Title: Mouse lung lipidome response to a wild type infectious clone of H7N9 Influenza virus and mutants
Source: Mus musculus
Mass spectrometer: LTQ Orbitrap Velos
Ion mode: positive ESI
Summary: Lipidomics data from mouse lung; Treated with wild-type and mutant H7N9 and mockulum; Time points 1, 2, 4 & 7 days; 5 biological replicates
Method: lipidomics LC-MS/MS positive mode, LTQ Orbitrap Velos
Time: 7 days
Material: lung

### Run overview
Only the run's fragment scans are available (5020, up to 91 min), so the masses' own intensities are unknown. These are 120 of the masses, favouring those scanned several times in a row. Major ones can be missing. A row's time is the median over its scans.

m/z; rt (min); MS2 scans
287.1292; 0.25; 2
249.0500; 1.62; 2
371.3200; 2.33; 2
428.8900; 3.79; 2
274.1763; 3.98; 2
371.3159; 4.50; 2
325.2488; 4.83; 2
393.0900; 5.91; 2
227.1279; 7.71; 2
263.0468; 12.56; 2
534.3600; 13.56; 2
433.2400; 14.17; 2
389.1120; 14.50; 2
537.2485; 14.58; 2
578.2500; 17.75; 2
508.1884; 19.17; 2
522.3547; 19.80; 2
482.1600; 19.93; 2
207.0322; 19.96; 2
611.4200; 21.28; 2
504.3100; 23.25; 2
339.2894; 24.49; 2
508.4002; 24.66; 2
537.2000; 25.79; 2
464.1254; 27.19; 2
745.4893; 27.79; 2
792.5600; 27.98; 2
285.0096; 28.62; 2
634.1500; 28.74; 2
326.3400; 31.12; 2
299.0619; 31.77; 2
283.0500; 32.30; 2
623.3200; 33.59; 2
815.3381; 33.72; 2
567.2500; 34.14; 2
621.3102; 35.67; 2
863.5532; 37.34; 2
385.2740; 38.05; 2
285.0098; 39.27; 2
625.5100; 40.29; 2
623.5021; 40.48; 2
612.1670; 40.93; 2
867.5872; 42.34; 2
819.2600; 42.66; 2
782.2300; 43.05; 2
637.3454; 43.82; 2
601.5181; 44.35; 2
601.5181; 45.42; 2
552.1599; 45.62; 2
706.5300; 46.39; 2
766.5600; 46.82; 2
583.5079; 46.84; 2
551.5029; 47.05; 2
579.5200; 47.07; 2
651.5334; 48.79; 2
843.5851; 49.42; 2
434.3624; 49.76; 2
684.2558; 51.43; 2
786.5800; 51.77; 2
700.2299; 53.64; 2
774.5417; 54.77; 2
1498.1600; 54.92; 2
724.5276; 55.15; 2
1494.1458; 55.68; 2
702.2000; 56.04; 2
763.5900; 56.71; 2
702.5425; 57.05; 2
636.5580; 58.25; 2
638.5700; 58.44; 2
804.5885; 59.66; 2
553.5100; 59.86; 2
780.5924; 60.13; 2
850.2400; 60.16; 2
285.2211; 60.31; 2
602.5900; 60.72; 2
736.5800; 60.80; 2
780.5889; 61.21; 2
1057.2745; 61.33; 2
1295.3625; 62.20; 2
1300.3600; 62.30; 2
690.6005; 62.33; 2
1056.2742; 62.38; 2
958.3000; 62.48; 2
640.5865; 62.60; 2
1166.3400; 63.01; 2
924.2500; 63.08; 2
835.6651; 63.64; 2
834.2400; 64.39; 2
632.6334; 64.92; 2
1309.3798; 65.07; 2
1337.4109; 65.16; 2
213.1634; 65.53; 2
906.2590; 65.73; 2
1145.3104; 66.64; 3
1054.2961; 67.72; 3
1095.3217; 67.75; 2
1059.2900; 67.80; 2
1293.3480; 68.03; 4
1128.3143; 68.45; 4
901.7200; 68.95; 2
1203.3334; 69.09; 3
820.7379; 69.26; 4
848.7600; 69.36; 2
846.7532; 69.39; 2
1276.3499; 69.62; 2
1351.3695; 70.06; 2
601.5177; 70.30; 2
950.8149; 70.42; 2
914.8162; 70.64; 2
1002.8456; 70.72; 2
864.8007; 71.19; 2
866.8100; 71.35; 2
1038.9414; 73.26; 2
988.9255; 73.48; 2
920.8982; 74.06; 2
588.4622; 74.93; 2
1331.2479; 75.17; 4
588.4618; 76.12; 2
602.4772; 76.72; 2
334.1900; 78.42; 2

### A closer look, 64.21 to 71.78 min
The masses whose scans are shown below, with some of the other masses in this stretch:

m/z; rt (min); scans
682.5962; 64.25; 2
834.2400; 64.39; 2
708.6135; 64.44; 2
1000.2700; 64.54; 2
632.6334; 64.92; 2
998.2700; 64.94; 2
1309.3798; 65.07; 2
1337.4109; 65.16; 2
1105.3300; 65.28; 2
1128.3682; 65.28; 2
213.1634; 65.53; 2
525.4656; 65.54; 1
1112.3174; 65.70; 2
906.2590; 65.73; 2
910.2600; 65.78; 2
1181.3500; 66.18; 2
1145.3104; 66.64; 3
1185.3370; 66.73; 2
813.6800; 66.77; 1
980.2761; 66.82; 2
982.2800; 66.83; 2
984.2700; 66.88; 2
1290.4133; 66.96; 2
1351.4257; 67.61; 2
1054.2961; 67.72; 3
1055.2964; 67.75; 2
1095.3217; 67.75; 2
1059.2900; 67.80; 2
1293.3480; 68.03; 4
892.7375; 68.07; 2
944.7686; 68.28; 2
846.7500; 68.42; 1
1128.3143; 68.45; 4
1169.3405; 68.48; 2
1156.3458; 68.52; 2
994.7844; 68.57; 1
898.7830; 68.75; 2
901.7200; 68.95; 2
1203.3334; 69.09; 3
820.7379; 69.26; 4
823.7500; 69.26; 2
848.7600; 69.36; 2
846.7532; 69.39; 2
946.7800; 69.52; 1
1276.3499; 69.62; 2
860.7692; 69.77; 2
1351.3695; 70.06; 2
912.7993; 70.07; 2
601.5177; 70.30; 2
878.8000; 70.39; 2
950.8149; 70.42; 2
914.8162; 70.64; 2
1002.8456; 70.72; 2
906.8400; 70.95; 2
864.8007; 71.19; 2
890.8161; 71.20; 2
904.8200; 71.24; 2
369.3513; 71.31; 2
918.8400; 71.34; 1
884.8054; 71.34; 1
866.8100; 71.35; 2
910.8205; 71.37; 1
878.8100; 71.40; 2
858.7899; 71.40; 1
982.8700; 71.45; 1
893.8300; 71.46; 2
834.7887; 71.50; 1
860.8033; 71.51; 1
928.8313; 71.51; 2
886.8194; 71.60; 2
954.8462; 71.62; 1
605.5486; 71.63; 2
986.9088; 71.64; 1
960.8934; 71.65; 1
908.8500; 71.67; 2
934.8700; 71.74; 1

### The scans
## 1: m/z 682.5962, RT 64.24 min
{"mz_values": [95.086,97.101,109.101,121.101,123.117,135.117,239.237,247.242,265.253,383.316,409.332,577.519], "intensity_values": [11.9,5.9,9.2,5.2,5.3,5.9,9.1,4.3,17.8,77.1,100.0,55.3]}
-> Likely formula C41H76O6 ([M+NH4]+, ion C41H80NO6+). (p = 1.00). Class: Glycerolipids.
Peak assignments: 577.519 C37H69O4+ | 409.332 C25H45O4+ | 383.316 C23H43O4+ | 265.253 C18H33O+ | 247.242 C18H31+ | 239.237 C16H31O+ | 135.117 C10H15+ | 123.117 C9H15+ | 121.101 C9H13+ | 109.101 C8H13+ | 97.101 C7H13+ | 95.086 C7H11+

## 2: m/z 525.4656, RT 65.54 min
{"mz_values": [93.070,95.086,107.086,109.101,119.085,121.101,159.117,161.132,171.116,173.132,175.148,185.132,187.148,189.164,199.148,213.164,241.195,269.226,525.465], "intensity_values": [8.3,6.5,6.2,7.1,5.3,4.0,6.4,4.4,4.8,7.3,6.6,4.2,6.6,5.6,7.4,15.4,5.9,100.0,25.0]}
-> The ion is C36H61O2+. (p = 1.00). Class: Prenol lipids.
Peak assignments: 525.465 C36H61O2+ (precursor) | 269.226 C20H29+ | 241.195 C18H25+ | 213.164 C16H21+ | 199.148 C15H19+ | 189.164 C14H21+ | 187.148 C14H19+ | 185.132 C14H17+ | 175.148 C13H19+ | 173.132 C13H17+ | 171.116 C13H15+ | 161.132 C12H17+ | 159.117 C12H15+ | 121.101 C9H13+ | 119.085 C9H11+ | 109.101 C8H13+ | 107.086 C8H11+ | 95.086 C7H11+ | 93.070 C7H9+

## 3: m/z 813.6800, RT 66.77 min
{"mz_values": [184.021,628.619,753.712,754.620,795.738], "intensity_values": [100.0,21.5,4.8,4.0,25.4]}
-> Best ion formula, uncertain: C47H94N2O6P+. A better scan would help confirm this. Some main peaks are unassigned, so the spectrum may be mixed.

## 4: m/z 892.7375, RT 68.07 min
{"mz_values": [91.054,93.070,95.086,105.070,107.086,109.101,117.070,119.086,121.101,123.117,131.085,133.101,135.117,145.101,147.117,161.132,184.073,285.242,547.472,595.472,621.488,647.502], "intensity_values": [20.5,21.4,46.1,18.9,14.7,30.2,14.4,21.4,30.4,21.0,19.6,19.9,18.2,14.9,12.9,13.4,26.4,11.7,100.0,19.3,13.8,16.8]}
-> [M+NH4]+ of TG 54:8, C57H94O6 (rule-based lipid annotation). Sum composition; the individual chains are not resolved.
Peak assignments: 647.502 C43H67O4+ | 621.488 C41H65O4+ | 595.472 C39H63O4+ | 547.472 C35H63O4+ | 285.242 C17H33O3+ | 161.132 C12H17+ | 147.117 C11H15+ | 145.101 C11H13+ | 135.117 C10H15+ | 133.101 C10H13+ | 131.085 C10H11+ | 123.117 C9H15+ | 121.101 C9H13+ | 119.086 C9H11+ | 117.070 C9H9+ | 109.101 C8H13+ | 107.086 C8H11+ | 105.070 C8H9+ | 95.086 C7H11+ | 93.070 C7H9+ | 91.054 C7H7+

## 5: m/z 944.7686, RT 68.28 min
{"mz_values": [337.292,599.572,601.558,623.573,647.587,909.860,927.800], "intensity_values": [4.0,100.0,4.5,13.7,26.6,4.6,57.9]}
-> Best ion formula, uncertain: C61H102NO6+.

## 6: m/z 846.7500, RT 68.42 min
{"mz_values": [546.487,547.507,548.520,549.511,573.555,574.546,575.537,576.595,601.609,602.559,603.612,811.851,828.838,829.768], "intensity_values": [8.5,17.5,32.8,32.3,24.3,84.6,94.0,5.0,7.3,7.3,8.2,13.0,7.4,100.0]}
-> Best ion formula, uncertain: C53H100NO6+. A better scan would help confirm this.

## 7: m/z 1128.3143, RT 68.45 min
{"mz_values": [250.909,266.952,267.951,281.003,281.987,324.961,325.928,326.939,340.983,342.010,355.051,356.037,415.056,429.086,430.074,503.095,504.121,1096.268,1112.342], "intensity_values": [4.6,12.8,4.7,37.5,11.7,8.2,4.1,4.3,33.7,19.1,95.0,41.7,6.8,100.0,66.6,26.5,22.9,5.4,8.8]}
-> Reads as siloxane background ion. A better scan would help confirm this. (p = 0.93)

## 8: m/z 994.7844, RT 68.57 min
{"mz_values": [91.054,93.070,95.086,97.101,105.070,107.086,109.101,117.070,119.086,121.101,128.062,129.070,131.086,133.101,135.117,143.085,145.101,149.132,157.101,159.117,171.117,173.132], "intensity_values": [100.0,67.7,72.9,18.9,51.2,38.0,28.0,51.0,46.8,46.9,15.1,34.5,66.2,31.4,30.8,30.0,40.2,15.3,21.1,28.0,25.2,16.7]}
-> Best ion formula, uncertain: C65H104NO6+.
Peak assignments: 173.132 C13H17+ | 171.117 C13H15+ | 159.117 C12H15+ | 157.101 C12H13+ | 149.132 C11H17+ | 145.101 C11H13+ | 143.085 C11H11+ | 135.117 C10H15+ | 133.101 C10H13+ | 131.086 C10H11+ | 129.070 C10H9+ | 128.062 C10H8+• | 121.101 C9H13+ | 119.086 C9H11+ | 117.070 C9H9+ | 109.101 C8H13+ | 107.086 C8H11+ | 105.070 C8H9+ | 97.101 C7H13+ | 95.086 C7H11+ | 93.070 C7H9+ | 91.054 C7H7+

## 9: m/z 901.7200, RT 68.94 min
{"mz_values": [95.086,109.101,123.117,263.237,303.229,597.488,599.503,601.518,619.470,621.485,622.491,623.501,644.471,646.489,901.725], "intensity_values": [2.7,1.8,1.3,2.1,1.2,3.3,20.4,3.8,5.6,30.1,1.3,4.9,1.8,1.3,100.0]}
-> Best ion formula, uncertain: C57H98NaO6+.
Peak assignments: 901.725 C57H98NaO6+ (precursor) | 303.229 C18H32NaO2+ | 263.237 C18H31O+ | 123.117 C9H15+ | 109.101 C8H13+ | 95.086 C7H11+

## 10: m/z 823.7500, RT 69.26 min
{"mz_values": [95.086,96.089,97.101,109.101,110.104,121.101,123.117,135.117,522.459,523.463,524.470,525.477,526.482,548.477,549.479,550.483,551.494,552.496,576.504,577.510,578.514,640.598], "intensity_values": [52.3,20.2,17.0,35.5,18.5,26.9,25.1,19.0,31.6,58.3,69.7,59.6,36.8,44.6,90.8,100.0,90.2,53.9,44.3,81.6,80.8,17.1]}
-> By mass alone: 135.117 C10H15+, 123.117 C9H15+, 121.101 C9H13+, 109.101 C8H13+, 97.101 C7H13+, 95.086 C7H11+. Formula: undetermined. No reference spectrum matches.

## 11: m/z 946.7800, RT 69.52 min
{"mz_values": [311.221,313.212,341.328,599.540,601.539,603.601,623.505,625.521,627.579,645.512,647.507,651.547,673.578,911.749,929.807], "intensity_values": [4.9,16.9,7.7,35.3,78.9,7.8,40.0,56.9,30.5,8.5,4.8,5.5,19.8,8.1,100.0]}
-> Formula only (level 4): ion C61H104NO6+; adduct uncertain.
Peak assignments: 911.749 C61H99O5+ | 673.578 C43H77O5+ | 647.507 C43H67O4+ | 625.521 C41H69O4+ | 623.505 C41H67O4+ | 601.539 C36H73O6+ | 599.540 C40H71O3+ | 311.221 C18H31O4+

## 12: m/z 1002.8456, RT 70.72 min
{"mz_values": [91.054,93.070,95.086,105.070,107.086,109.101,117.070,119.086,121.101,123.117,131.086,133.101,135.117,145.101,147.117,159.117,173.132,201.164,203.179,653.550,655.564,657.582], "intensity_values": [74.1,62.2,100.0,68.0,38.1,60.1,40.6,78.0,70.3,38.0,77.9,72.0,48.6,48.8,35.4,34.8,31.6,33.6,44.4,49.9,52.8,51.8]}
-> Lipid: TG 62:9 (C65H108O6, [M+NH4]+). Only the total of carbons and double bonds is known.
Peak assignments: 657.582 C43H77O4+ | 655.564 C43H75O4+ | 653.550 C43H73O4+ | 203.179 C15H23+ | 201.164 C15H21+ | 173.132 C13H17+ | 159.117 C12H15+ | 147.117 C11H15+ | 145.101 C11H13+ | 135.117 C10H15+ | 133.101 C10H13+ | 131.086 C10H11+ | 123.117 C9H15+ | 121.101 C9H13+ | 119.086 C9H11+ | 117.070 C9H9+ | 109.101 C8H13+ | 107.086 C8H11+ | 105.070 C8H9+ | 95.086 C7H11+ | 93.070 C7H9+ | 91.054 C7H7+

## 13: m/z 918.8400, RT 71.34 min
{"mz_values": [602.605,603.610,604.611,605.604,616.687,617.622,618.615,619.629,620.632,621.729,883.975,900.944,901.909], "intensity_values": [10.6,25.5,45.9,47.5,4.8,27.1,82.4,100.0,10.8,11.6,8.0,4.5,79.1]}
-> Best ion formula, uncertain: C58H110NO6+. What was isolated is the M+2 isotope of that ion.

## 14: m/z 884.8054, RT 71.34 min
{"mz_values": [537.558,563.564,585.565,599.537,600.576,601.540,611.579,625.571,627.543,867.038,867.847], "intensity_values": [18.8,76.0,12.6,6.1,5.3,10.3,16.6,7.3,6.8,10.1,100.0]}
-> Best ion formula, uncertain: C57H106NO5+. A better scan would help confirm this.

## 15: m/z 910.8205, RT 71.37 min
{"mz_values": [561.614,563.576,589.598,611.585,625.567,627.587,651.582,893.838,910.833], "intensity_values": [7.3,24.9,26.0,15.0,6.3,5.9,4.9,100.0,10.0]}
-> Best ion formula, uncertain: C59H108NO5+. A better scan would help confirm this.

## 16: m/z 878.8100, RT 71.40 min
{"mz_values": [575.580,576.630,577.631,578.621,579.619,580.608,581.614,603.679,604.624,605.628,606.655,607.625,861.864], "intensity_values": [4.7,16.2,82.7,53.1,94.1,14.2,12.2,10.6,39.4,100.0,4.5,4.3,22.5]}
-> Best ion formula, uncertain: C55H106NO6+. What was isolated is the M+2 isotope of that ion.

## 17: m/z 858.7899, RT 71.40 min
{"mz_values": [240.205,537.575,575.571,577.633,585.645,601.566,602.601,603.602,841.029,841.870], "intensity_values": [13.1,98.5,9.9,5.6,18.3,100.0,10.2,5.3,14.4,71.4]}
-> Best ion formula, uncertain: C55H104NO5+. A better scan would help confirm this. Some main peaks are unassigned, so the spectrum may be mixed.

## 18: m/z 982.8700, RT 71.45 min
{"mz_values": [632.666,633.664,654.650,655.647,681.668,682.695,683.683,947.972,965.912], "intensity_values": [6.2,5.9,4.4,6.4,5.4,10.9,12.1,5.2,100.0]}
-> Best ion formula, uncertain: C63H114NO6+. What was isolated is the M+2 isotope of that ion.

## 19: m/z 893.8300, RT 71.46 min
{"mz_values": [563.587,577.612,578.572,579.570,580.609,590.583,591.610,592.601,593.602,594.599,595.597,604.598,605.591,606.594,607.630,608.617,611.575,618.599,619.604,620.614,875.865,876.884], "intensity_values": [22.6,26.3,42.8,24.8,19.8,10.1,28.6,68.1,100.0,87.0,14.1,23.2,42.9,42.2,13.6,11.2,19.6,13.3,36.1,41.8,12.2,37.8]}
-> Best ion formula, uncertain: C55H109N2O6+. This ion alone may not settle the call.

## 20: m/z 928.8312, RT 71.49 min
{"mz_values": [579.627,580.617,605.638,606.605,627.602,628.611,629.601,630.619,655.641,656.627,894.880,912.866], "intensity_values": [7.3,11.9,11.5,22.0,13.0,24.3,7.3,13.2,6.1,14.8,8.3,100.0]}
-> Best ion formula, uncertain: C59H110NO6+.

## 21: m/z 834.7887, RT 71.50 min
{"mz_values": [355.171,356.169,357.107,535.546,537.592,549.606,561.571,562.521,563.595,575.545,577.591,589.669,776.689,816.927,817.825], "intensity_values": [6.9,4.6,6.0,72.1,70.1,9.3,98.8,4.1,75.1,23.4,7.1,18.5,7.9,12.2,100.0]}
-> Best ion formula, uncertain: C53H104NO5+.

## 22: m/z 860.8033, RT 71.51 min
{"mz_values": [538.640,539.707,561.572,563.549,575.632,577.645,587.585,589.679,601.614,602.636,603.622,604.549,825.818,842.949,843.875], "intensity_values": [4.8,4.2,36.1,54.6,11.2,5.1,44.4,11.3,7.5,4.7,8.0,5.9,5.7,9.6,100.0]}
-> Best ion formula, uncertain: C55H106NO5+. A better scan would help confirm this.

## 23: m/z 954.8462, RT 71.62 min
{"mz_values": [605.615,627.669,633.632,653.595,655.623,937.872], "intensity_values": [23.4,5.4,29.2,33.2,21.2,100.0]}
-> Best ion formula, uncertain: C61H112NO6+. A better scan would help confirm this.

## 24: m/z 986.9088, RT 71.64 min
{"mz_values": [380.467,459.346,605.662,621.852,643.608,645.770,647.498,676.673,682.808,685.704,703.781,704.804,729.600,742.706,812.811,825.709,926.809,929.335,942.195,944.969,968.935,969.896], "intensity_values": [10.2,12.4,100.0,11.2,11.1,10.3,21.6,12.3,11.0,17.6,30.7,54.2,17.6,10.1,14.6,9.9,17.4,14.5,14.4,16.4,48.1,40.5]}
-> The ion is C63H120NO6+.

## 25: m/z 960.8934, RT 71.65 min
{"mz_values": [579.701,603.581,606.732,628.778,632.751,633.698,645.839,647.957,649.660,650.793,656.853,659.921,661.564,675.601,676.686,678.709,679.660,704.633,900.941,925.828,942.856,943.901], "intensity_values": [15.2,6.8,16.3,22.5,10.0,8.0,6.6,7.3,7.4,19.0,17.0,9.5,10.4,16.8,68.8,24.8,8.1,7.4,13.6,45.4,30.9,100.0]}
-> Best ion formula, uncertain: C61H118NO6+.

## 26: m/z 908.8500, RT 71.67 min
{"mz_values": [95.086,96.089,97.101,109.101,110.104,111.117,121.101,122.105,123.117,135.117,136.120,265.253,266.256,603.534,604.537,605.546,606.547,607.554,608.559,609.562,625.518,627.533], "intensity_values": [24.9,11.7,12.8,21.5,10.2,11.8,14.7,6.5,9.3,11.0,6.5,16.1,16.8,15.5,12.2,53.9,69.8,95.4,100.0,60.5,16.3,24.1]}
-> By mass alone: 135.117 C10H15+, 123.117 C9H15+, 121.101 C9H13+, 111.117 C8H15+, 109.101 C8H13+, 97.101 C7H13+, 95.086 C7H11+. Formula: undetermined. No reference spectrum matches.

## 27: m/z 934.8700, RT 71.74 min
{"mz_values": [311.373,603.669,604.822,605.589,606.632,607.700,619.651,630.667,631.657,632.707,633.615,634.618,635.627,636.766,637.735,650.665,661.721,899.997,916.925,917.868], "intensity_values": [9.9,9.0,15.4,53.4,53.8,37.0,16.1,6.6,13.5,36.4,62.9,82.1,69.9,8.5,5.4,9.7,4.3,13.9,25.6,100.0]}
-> Best ion formula, uncertain: C59H114NO6+. What was isolated is the M+2 isotope of that ion.

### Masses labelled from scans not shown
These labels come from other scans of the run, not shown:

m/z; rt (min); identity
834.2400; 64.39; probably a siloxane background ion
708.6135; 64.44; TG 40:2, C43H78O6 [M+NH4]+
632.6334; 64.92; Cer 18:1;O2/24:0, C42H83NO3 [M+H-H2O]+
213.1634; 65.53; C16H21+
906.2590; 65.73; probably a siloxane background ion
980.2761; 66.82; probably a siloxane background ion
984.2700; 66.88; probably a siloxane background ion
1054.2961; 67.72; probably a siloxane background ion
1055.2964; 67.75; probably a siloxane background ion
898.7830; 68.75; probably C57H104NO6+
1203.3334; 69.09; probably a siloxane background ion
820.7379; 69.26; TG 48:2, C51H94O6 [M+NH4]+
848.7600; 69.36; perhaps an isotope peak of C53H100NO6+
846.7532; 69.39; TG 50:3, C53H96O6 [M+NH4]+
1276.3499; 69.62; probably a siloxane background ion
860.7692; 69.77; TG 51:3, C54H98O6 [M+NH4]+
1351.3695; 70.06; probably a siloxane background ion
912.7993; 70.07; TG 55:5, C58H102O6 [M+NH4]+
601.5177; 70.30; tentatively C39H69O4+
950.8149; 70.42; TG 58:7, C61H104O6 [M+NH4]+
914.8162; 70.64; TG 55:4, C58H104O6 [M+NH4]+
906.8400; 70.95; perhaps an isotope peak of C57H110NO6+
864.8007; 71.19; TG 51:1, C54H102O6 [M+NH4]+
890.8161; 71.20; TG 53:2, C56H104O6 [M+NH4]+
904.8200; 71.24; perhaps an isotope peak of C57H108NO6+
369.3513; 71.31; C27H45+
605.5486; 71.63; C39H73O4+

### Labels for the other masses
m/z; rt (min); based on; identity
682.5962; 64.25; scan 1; probably C41H76O6 [M+NH4]+
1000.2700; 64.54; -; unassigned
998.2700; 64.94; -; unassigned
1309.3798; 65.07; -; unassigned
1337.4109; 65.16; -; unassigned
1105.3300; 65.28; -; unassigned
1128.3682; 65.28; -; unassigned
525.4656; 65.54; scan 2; C36H61O2+
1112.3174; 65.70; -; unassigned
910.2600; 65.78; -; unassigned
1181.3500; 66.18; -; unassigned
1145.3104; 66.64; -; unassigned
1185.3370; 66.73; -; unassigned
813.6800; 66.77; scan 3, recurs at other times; tentatively C47H94N2O6P+ (the spectrum may be mixed) (perhaps background, or a peak's tail)
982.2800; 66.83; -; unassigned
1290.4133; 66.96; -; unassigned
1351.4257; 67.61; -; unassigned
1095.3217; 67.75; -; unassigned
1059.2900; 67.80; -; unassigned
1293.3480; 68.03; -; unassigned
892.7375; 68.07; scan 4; TG 54:8, C57H94O6 [M+NH4]+
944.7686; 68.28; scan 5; tentatively C61H102NO6+
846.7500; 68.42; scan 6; tentatively C53H100NO6+
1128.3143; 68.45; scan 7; probably a siloxane background ion
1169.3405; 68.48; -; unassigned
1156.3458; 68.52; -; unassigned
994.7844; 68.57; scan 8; tentatively C65H104NO6+
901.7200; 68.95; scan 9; tentatively C57H98NaO6+
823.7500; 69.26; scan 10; unassigned
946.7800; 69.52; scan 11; C61H104NO6+
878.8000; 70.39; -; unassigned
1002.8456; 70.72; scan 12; TG 62:9, C65H108O6 [M+NH4]+
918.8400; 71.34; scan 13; perhaps an isotope peak of C58H110NO6+
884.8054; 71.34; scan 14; tentatively C57H106NO5+
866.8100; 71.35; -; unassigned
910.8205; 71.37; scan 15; tentatively C59H108NO5+
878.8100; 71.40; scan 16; perhaps an isotope peak of C55H106NO6+
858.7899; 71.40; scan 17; tentatively C55H104NO5+ (the spectrum may be mixed)
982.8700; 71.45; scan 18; perhaps an isotope peak of C63H114NO6+
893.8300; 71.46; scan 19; tentatively C55H109N2O6+
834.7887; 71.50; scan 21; tentatively C53H104NO5+
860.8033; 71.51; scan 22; tentatively C55H106NO5+
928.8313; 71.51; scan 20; tentatively C59H110NO6+
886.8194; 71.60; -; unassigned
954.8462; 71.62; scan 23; tentatively C61H112NO6+
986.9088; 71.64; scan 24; probably C63H120NO6+
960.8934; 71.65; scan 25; tentatively C61H118NO6+
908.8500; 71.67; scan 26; unassigned
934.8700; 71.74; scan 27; perhaps an isotope peak of C59H114NO6+